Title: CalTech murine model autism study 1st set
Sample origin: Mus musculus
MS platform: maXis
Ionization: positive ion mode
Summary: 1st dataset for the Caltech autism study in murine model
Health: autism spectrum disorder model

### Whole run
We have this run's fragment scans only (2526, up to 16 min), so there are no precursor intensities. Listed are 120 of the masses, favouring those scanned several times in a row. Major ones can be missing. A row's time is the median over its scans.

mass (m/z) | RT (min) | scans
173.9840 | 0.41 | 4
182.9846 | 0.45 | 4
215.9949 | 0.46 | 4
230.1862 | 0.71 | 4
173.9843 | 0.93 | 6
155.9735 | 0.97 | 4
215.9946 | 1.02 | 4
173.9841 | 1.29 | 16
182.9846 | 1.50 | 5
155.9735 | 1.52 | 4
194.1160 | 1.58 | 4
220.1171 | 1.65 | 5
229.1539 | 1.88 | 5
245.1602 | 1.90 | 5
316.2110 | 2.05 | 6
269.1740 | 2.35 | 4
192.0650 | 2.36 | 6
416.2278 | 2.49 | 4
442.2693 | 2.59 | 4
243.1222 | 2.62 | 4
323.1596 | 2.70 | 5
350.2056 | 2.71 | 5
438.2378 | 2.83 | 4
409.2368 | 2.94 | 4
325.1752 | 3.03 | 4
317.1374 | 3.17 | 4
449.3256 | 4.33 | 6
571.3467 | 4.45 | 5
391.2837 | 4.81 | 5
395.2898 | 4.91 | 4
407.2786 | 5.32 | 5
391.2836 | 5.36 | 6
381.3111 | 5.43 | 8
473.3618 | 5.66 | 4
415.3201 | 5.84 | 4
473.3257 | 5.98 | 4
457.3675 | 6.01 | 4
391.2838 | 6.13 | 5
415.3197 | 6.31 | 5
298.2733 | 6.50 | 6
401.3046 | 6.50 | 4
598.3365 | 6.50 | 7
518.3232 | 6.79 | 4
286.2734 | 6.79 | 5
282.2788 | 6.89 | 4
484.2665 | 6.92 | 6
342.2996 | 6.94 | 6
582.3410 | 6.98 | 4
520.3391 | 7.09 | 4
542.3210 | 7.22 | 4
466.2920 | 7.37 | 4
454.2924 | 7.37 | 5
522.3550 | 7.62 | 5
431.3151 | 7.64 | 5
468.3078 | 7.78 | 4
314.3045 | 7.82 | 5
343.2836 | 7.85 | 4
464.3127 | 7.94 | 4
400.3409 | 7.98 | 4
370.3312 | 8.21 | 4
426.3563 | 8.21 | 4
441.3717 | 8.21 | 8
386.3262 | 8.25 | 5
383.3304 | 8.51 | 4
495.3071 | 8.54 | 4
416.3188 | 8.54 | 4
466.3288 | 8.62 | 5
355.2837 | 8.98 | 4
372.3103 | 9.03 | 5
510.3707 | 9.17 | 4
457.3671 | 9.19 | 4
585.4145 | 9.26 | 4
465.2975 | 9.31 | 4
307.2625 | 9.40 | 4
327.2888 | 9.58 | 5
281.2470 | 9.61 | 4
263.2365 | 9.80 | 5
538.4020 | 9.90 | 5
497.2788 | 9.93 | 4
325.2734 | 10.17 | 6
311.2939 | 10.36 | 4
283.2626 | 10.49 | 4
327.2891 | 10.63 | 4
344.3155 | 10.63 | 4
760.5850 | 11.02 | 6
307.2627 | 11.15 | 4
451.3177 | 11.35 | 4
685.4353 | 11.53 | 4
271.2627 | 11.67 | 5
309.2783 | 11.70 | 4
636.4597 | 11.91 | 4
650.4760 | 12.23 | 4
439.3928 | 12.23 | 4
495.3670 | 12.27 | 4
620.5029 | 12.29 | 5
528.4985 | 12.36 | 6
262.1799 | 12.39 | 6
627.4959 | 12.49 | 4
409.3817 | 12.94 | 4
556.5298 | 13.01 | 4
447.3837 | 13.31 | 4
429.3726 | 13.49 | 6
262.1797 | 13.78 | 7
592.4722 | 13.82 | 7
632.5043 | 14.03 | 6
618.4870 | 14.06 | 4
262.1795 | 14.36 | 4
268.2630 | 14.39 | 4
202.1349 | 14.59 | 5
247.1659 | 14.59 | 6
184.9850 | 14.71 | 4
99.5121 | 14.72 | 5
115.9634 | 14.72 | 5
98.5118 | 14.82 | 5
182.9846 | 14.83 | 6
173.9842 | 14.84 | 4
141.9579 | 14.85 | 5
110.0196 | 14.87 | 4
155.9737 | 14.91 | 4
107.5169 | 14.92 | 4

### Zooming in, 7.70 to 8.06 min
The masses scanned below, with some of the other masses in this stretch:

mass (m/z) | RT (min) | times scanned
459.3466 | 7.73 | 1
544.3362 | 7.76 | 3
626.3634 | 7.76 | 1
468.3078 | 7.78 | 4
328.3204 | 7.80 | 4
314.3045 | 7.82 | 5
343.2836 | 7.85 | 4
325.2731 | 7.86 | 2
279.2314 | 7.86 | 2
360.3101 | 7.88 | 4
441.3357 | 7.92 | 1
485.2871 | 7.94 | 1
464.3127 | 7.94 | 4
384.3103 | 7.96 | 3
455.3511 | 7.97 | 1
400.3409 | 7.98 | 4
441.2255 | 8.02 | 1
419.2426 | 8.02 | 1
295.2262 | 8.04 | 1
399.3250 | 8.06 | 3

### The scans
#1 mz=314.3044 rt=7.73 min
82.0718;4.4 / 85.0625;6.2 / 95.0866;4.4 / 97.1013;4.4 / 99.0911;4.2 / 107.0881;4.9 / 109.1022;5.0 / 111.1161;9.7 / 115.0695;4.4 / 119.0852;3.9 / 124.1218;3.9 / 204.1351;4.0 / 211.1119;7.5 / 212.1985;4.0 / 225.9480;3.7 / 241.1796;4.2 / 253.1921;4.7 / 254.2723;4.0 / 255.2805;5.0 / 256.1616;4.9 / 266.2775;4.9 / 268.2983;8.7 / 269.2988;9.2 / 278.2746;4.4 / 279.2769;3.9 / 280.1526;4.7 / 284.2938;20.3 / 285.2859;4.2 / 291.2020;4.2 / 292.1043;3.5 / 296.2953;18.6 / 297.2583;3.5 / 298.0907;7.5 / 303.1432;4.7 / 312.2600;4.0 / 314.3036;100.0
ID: Ion formula C19H40NO2+; adduct and structure open.

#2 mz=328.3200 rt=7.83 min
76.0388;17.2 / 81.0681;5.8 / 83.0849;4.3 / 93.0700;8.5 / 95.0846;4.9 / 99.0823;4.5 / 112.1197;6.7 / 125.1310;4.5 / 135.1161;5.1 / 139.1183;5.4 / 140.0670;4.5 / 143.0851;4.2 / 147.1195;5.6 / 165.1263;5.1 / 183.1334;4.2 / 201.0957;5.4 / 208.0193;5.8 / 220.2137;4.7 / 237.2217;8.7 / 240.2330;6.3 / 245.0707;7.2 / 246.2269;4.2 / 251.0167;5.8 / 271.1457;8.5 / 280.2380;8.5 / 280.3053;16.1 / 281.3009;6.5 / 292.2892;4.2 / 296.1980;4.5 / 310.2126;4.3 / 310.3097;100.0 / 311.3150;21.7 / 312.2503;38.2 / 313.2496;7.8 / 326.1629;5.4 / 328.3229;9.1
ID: Ion formula C20H42NO2+; adduct and structure open.
Peaks: 76.0388: C2H6NO2+; 83.0849: C6H11+; 93.0700: C7H9+; 95.0846: C7H11+; 135.1161: C10H15+; 165.1263: C11H17O+; 310.3097: C20H40NO+ loss of H2O; 328.3229: C20H42NO2+ precursor

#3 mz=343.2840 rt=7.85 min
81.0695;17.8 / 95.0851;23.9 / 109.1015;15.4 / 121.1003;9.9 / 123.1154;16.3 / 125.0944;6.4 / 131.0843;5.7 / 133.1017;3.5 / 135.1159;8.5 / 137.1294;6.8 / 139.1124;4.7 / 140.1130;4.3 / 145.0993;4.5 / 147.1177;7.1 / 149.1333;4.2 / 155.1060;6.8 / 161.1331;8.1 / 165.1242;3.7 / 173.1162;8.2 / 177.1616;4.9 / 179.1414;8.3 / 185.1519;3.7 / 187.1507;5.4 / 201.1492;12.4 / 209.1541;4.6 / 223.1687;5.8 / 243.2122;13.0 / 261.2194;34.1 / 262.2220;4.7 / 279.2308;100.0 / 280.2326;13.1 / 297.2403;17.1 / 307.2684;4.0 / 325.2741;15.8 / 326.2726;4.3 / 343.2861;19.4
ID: Ion formula C20H39O4+; adduct and structure open.
Peaks: 81.0695: C6H9+; 95.0851: C7H11+; 109.1015: C8H13+; 121.1003: C9H13+; 131.0843: C10H11+; 135.1159: C10H15+; 139.1124: C9H15O+; 155.1060: C9H15O2+; 173.1162: C9H17O3+; 261.2194: C18H29O+; 279.2308: C18H31O2+; 297.2403: C18H33O3+ loss of C2H6O; 325.2741: C20H37O3+ loss of H2O; 343.2861: C20H39O4+ precursor

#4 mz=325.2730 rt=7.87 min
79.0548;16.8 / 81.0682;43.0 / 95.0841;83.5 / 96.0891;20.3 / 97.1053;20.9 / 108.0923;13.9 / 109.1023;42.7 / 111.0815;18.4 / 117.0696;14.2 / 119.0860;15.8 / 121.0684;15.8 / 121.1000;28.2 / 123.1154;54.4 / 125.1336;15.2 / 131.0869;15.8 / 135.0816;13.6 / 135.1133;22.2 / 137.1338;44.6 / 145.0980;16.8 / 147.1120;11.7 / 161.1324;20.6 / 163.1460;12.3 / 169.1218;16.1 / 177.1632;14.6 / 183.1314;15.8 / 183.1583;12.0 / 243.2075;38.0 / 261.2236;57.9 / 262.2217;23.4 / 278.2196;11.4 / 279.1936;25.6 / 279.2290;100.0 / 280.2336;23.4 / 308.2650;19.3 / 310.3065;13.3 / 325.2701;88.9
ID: Small ions: 121.1000 C9H13+, 119.0860 C9H11+, 117.0696 C9H9+, 79.0548 C6H7+.

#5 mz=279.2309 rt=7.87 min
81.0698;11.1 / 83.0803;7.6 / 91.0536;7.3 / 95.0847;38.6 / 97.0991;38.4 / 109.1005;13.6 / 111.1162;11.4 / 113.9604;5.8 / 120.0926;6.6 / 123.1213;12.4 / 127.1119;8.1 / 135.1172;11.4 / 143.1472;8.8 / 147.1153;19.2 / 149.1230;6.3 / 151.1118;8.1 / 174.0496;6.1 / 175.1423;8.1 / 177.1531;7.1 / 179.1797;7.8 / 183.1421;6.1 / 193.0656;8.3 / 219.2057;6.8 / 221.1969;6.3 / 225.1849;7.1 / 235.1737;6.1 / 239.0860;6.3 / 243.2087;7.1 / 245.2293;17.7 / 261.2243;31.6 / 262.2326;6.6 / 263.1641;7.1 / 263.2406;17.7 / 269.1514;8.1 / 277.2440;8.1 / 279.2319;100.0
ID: Ion formula C18H31O2+; adduct and structure open.

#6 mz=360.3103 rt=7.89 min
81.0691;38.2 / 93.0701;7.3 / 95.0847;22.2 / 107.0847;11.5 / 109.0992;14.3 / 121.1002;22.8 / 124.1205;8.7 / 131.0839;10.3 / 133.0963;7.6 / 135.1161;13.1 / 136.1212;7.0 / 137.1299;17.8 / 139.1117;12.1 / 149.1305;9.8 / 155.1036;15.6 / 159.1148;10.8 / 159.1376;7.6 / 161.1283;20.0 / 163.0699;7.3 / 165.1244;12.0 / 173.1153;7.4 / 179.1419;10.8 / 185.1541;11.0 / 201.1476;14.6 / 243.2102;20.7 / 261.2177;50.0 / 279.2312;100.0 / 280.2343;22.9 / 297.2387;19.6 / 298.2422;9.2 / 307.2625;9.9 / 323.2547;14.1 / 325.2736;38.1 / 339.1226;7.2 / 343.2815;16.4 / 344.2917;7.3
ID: Ion C20H42NO4+, likely [M+NH4]+ of C20H38O4; structure open. Class: Fatty Acyls.
Peaks: 81.0691: C6H9+; 93.0701: C7H9+; 95.0847: C7H11+; 107.0847: C8H11+; 121.1002: C9H13+; 135.1161: C10H15+; 139.1117: C9H15O+; 159.1376: C9H19O2+; 179.1419: C12H19O+; 185.1541: C11H21O2+; 201.1476: C11H21O3+; 243.2102: C18H27+; 279.2312: C18H31O2+; 307.2625: C20H35O2+ loss of 2 H2O + NH3; 325.2736: C20H37O3+ loss of H2O + NH3

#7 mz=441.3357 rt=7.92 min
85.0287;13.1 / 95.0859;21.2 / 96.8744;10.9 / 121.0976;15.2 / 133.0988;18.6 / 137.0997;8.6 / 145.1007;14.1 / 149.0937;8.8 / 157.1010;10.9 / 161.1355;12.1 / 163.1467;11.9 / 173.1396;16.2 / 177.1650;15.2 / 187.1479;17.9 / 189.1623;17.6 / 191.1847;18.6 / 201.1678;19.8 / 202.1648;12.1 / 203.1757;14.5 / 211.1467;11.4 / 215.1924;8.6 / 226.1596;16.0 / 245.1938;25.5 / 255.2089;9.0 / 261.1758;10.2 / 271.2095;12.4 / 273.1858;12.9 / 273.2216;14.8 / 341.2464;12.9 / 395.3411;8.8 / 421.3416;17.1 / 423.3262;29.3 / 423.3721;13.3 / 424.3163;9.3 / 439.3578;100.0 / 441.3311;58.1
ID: Mass differences fit H2O to 423.3262. Small ions: 157.1010 C12H13+, 145.1007 C11H13+, 95.0859 C7H11+, 85.0287 C4H5O2+.

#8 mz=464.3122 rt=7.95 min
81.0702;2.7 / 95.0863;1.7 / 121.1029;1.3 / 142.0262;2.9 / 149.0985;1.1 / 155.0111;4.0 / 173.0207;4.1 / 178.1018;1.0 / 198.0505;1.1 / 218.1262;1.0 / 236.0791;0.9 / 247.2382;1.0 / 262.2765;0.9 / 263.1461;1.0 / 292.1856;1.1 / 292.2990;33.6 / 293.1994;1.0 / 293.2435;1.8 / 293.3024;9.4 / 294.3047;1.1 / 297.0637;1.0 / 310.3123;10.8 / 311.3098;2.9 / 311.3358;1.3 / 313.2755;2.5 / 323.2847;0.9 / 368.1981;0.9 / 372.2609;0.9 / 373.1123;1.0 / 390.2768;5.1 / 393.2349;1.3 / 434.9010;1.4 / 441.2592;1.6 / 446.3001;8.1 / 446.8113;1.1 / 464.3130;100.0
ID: Ion C23H47NO6P+, likely [M+H]+ of C23H46NO6P; structure open. Class: Glycerophospholipids.
Peaks: 81.0702: C6H9+; 95.0863: C7H11+; 142.0262: C2H9NO4P+; 173.0207: C3H10O6P+; 292.2990: C20H38N+; 390.2768: C20H41NO4P+ loss of C3H6O2; 446.3001: C23H45NO5P+ loss of H2O; 464.3130: C23H47NO6P+ precursor
Chance of each structure for C23H46NO6P [M+H]+: CCCCCC=CCC=CCCCCCCCCNCCOP(=O)(O)OCC(O)CO (in silico), p=0.14; not listed, p=0.86

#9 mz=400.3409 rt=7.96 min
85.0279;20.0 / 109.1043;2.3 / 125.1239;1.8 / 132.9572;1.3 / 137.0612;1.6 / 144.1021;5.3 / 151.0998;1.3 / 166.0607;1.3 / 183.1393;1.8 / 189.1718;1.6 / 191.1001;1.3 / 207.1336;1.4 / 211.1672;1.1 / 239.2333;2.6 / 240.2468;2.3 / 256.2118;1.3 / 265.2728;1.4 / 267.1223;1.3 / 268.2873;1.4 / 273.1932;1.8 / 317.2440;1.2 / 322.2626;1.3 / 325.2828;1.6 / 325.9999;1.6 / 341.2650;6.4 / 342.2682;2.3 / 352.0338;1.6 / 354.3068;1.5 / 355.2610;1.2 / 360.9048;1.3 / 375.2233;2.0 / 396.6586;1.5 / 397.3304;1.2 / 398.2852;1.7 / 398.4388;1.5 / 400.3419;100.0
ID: [M+H]+ of CAR 16:0, C23H45NO4 (rule-based lipid annotation).
Peaks: 85.0279: C4H5O2+; 144.1021: C7H14NO2+; 400.3419: C23H46NO4+ precursor

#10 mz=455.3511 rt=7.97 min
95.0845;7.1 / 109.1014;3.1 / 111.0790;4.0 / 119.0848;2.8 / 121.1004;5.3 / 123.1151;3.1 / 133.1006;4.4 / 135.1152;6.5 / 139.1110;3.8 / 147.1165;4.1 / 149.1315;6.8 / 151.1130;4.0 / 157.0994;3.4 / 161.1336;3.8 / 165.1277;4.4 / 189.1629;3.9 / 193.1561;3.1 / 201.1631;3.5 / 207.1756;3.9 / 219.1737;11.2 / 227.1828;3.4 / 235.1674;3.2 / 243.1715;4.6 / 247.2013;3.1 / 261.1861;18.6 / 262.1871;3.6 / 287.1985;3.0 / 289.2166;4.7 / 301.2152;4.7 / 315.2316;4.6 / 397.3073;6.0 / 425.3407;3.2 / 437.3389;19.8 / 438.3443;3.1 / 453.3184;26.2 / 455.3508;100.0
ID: Ion C30H47O3+, likely [M+H]+ of C30H46O3; structure open. Class: Prenol lipids.
Peaks: 95.0845: C7H11+; 109.1014: C8H13+; 119.0848: C9H11+; 121.1004: C9H13+; 133.1006: C10H13+; 139.1110: C9H15O+; 147.1165: C11H15+; 149.1315: C11H17+; 165.1277: C11H17O+; 189.1629: C14H21+; 201.1631: C15H21+; 219.1737: C15H23O+; 235.1674: C15H23O2+; 287.1985: C19H27O2+; 289.2166: C19H29O2+; 301.2152: C20H29O2+; 315.2316: C21H31O2+; 397.3073: C27H41O2+ loss of C3H6O; 425.3407: C29H45O2+ loss of CH2O; 437.3389: C30H45O2+ loss of H2O; 455.3508: C30H47O3+ precursor

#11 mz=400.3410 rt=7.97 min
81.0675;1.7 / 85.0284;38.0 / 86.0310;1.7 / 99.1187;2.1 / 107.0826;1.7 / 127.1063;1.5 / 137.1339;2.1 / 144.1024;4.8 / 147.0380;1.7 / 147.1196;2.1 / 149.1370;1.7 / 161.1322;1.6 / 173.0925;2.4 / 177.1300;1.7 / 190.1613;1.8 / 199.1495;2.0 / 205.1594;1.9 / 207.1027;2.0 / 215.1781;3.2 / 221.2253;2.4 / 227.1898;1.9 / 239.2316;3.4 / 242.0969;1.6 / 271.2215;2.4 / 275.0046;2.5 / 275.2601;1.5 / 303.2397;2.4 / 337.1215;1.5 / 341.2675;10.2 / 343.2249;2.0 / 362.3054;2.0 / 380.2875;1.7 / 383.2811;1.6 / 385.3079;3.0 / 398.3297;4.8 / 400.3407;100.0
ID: Level 3: CAR 16:0 | C23H45NO4 | [M+H]+.
Peaks: 85.0284: C4H5O2+; 144.1024: C7H14NO2+; 161.1322: C12H17+; 215.1781: C16H23+; 221.2253: C16H29+; 341.2675: C20H37O4+ loss of C3H9N; 400.3407: C23H46NO4+ precursor

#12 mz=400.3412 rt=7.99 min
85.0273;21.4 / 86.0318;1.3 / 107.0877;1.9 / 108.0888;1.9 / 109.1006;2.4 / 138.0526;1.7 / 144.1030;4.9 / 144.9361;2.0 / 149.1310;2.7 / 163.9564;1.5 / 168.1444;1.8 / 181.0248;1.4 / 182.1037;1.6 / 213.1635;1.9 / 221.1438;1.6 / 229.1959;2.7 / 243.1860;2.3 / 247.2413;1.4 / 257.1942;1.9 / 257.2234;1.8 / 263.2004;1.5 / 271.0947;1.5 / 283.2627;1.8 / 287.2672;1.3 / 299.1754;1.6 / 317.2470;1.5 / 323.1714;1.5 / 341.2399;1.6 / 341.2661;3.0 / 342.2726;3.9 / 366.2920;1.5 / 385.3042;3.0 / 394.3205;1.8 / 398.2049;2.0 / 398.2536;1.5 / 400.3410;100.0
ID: Fragments are those of a acylcarnitine. Mass fits CAR 16:0, C23H45NO4, as [M+H]+.
Peaks: 85.0273: C4H5O2+; 109.1006: C8H13+; 213.1635: C16H21+; 283.2627: C18H35O2+; 341.2661: C20H37O4+ loss of C3H9N; 400.3410: C23H46NO4+ precursor

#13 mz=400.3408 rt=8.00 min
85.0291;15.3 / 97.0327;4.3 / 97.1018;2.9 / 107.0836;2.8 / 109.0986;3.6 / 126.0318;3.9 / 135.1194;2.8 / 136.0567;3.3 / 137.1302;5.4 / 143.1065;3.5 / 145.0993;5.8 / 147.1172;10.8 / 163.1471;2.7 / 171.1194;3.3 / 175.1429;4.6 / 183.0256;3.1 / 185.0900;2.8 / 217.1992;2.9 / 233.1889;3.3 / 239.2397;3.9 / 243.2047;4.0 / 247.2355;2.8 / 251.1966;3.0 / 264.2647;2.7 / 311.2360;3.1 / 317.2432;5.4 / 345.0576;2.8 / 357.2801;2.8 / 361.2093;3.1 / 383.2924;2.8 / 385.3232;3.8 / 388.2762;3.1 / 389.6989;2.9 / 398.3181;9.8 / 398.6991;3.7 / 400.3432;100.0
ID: Best ion formula, uncertain: C23H46NO4+.

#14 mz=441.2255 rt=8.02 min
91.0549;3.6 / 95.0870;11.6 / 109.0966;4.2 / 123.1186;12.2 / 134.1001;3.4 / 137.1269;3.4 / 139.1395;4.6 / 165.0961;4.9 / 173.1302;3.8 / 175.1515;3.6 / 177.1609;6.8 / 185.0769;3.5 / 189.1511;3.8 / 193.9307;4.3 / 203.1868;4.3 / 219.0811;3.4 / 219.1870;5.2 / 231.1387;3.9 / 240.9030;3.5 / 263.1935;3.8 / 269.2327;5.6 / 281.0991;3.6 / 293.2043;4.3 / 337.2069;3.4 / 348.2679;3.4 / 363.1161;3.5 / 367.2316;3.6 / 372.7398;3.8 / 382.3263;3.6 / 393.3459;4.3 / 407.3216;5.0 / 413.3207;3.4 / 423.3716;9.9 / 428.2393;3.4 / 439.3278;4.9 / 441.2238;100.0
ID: Best ion formula, uncertain: C24H34NaO6+. Another ion of the same compound would help confirm this.

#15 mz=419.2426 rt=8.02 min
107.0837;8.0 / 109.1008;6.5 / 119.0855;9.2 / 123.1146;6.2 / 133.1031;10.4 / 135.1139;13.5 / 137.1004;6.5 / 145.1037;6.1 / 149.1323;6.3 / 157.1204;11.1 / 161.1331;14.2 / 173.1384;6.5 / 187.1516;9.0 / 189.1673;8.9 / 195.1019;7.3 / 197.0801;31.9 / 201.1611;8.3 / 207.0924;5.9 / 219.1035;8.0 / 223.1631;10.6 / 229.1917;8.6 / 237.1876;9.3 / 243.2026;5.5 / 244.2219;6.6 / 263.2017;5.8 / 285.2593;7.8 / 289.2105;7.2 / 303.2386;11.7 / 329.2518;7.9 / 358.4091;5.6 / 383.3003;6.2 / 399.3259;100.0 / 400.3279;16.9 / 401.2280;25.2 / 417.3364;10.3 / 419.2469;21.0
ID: Best ion formula, uncertain: C24H35O6+. Some main peaks are unassigned, so the spectrum may be mixed.

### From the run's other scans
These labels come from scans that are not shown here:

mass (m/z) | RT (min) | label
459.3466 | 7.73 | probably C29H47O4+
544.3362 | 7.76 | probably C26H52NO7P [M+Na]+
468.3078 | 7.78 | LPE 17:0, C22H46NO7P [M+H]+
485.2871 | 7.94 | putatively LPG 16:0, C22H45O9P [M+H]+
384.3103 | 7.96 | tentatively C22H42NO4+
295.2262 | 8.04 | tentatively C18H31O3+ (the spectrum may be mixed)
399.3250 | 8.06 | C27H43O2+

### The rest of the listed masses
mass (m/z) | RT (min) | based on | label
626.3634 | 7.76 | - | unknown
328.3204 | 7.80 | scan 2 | C20H42NO2+
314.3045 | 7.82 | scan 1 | probably C19H40NO2+
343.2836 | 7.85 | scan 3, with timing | probably [M+H]+ of the molecule that gives 360.3101 (C20H38O4)
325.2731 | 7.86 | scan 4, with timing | probably [M+H-H2O]+ of the molecule that gives 360.3101 (C20H38O4)
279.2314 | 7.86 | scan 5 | probably C18H31O2+
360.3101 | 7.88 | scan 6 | probably C20H38O4 [M+NH4]+
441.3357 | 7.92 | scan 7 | unknown
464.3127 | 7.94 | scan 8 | probably C23H46NO6P [M+H]+
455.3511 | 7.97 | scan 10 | probably C30H46O3 [M+H]+
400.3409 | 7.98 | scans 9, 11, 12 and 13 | CAR 16:0, C23H45NO4 [M+H]+
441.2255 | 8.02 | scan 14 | tentatively C24H34NaO6+
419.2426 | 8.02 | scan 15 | tentatively C24H35O6+ (the spectrum may be mixed)

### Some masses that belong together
- At 7.88 min, 3 masses probably come from one molecule, C20H38O4: 360.3101 [M+NH4]+, 343.2836 [M+H]+ and 325.2731 [M+H-H2O]+.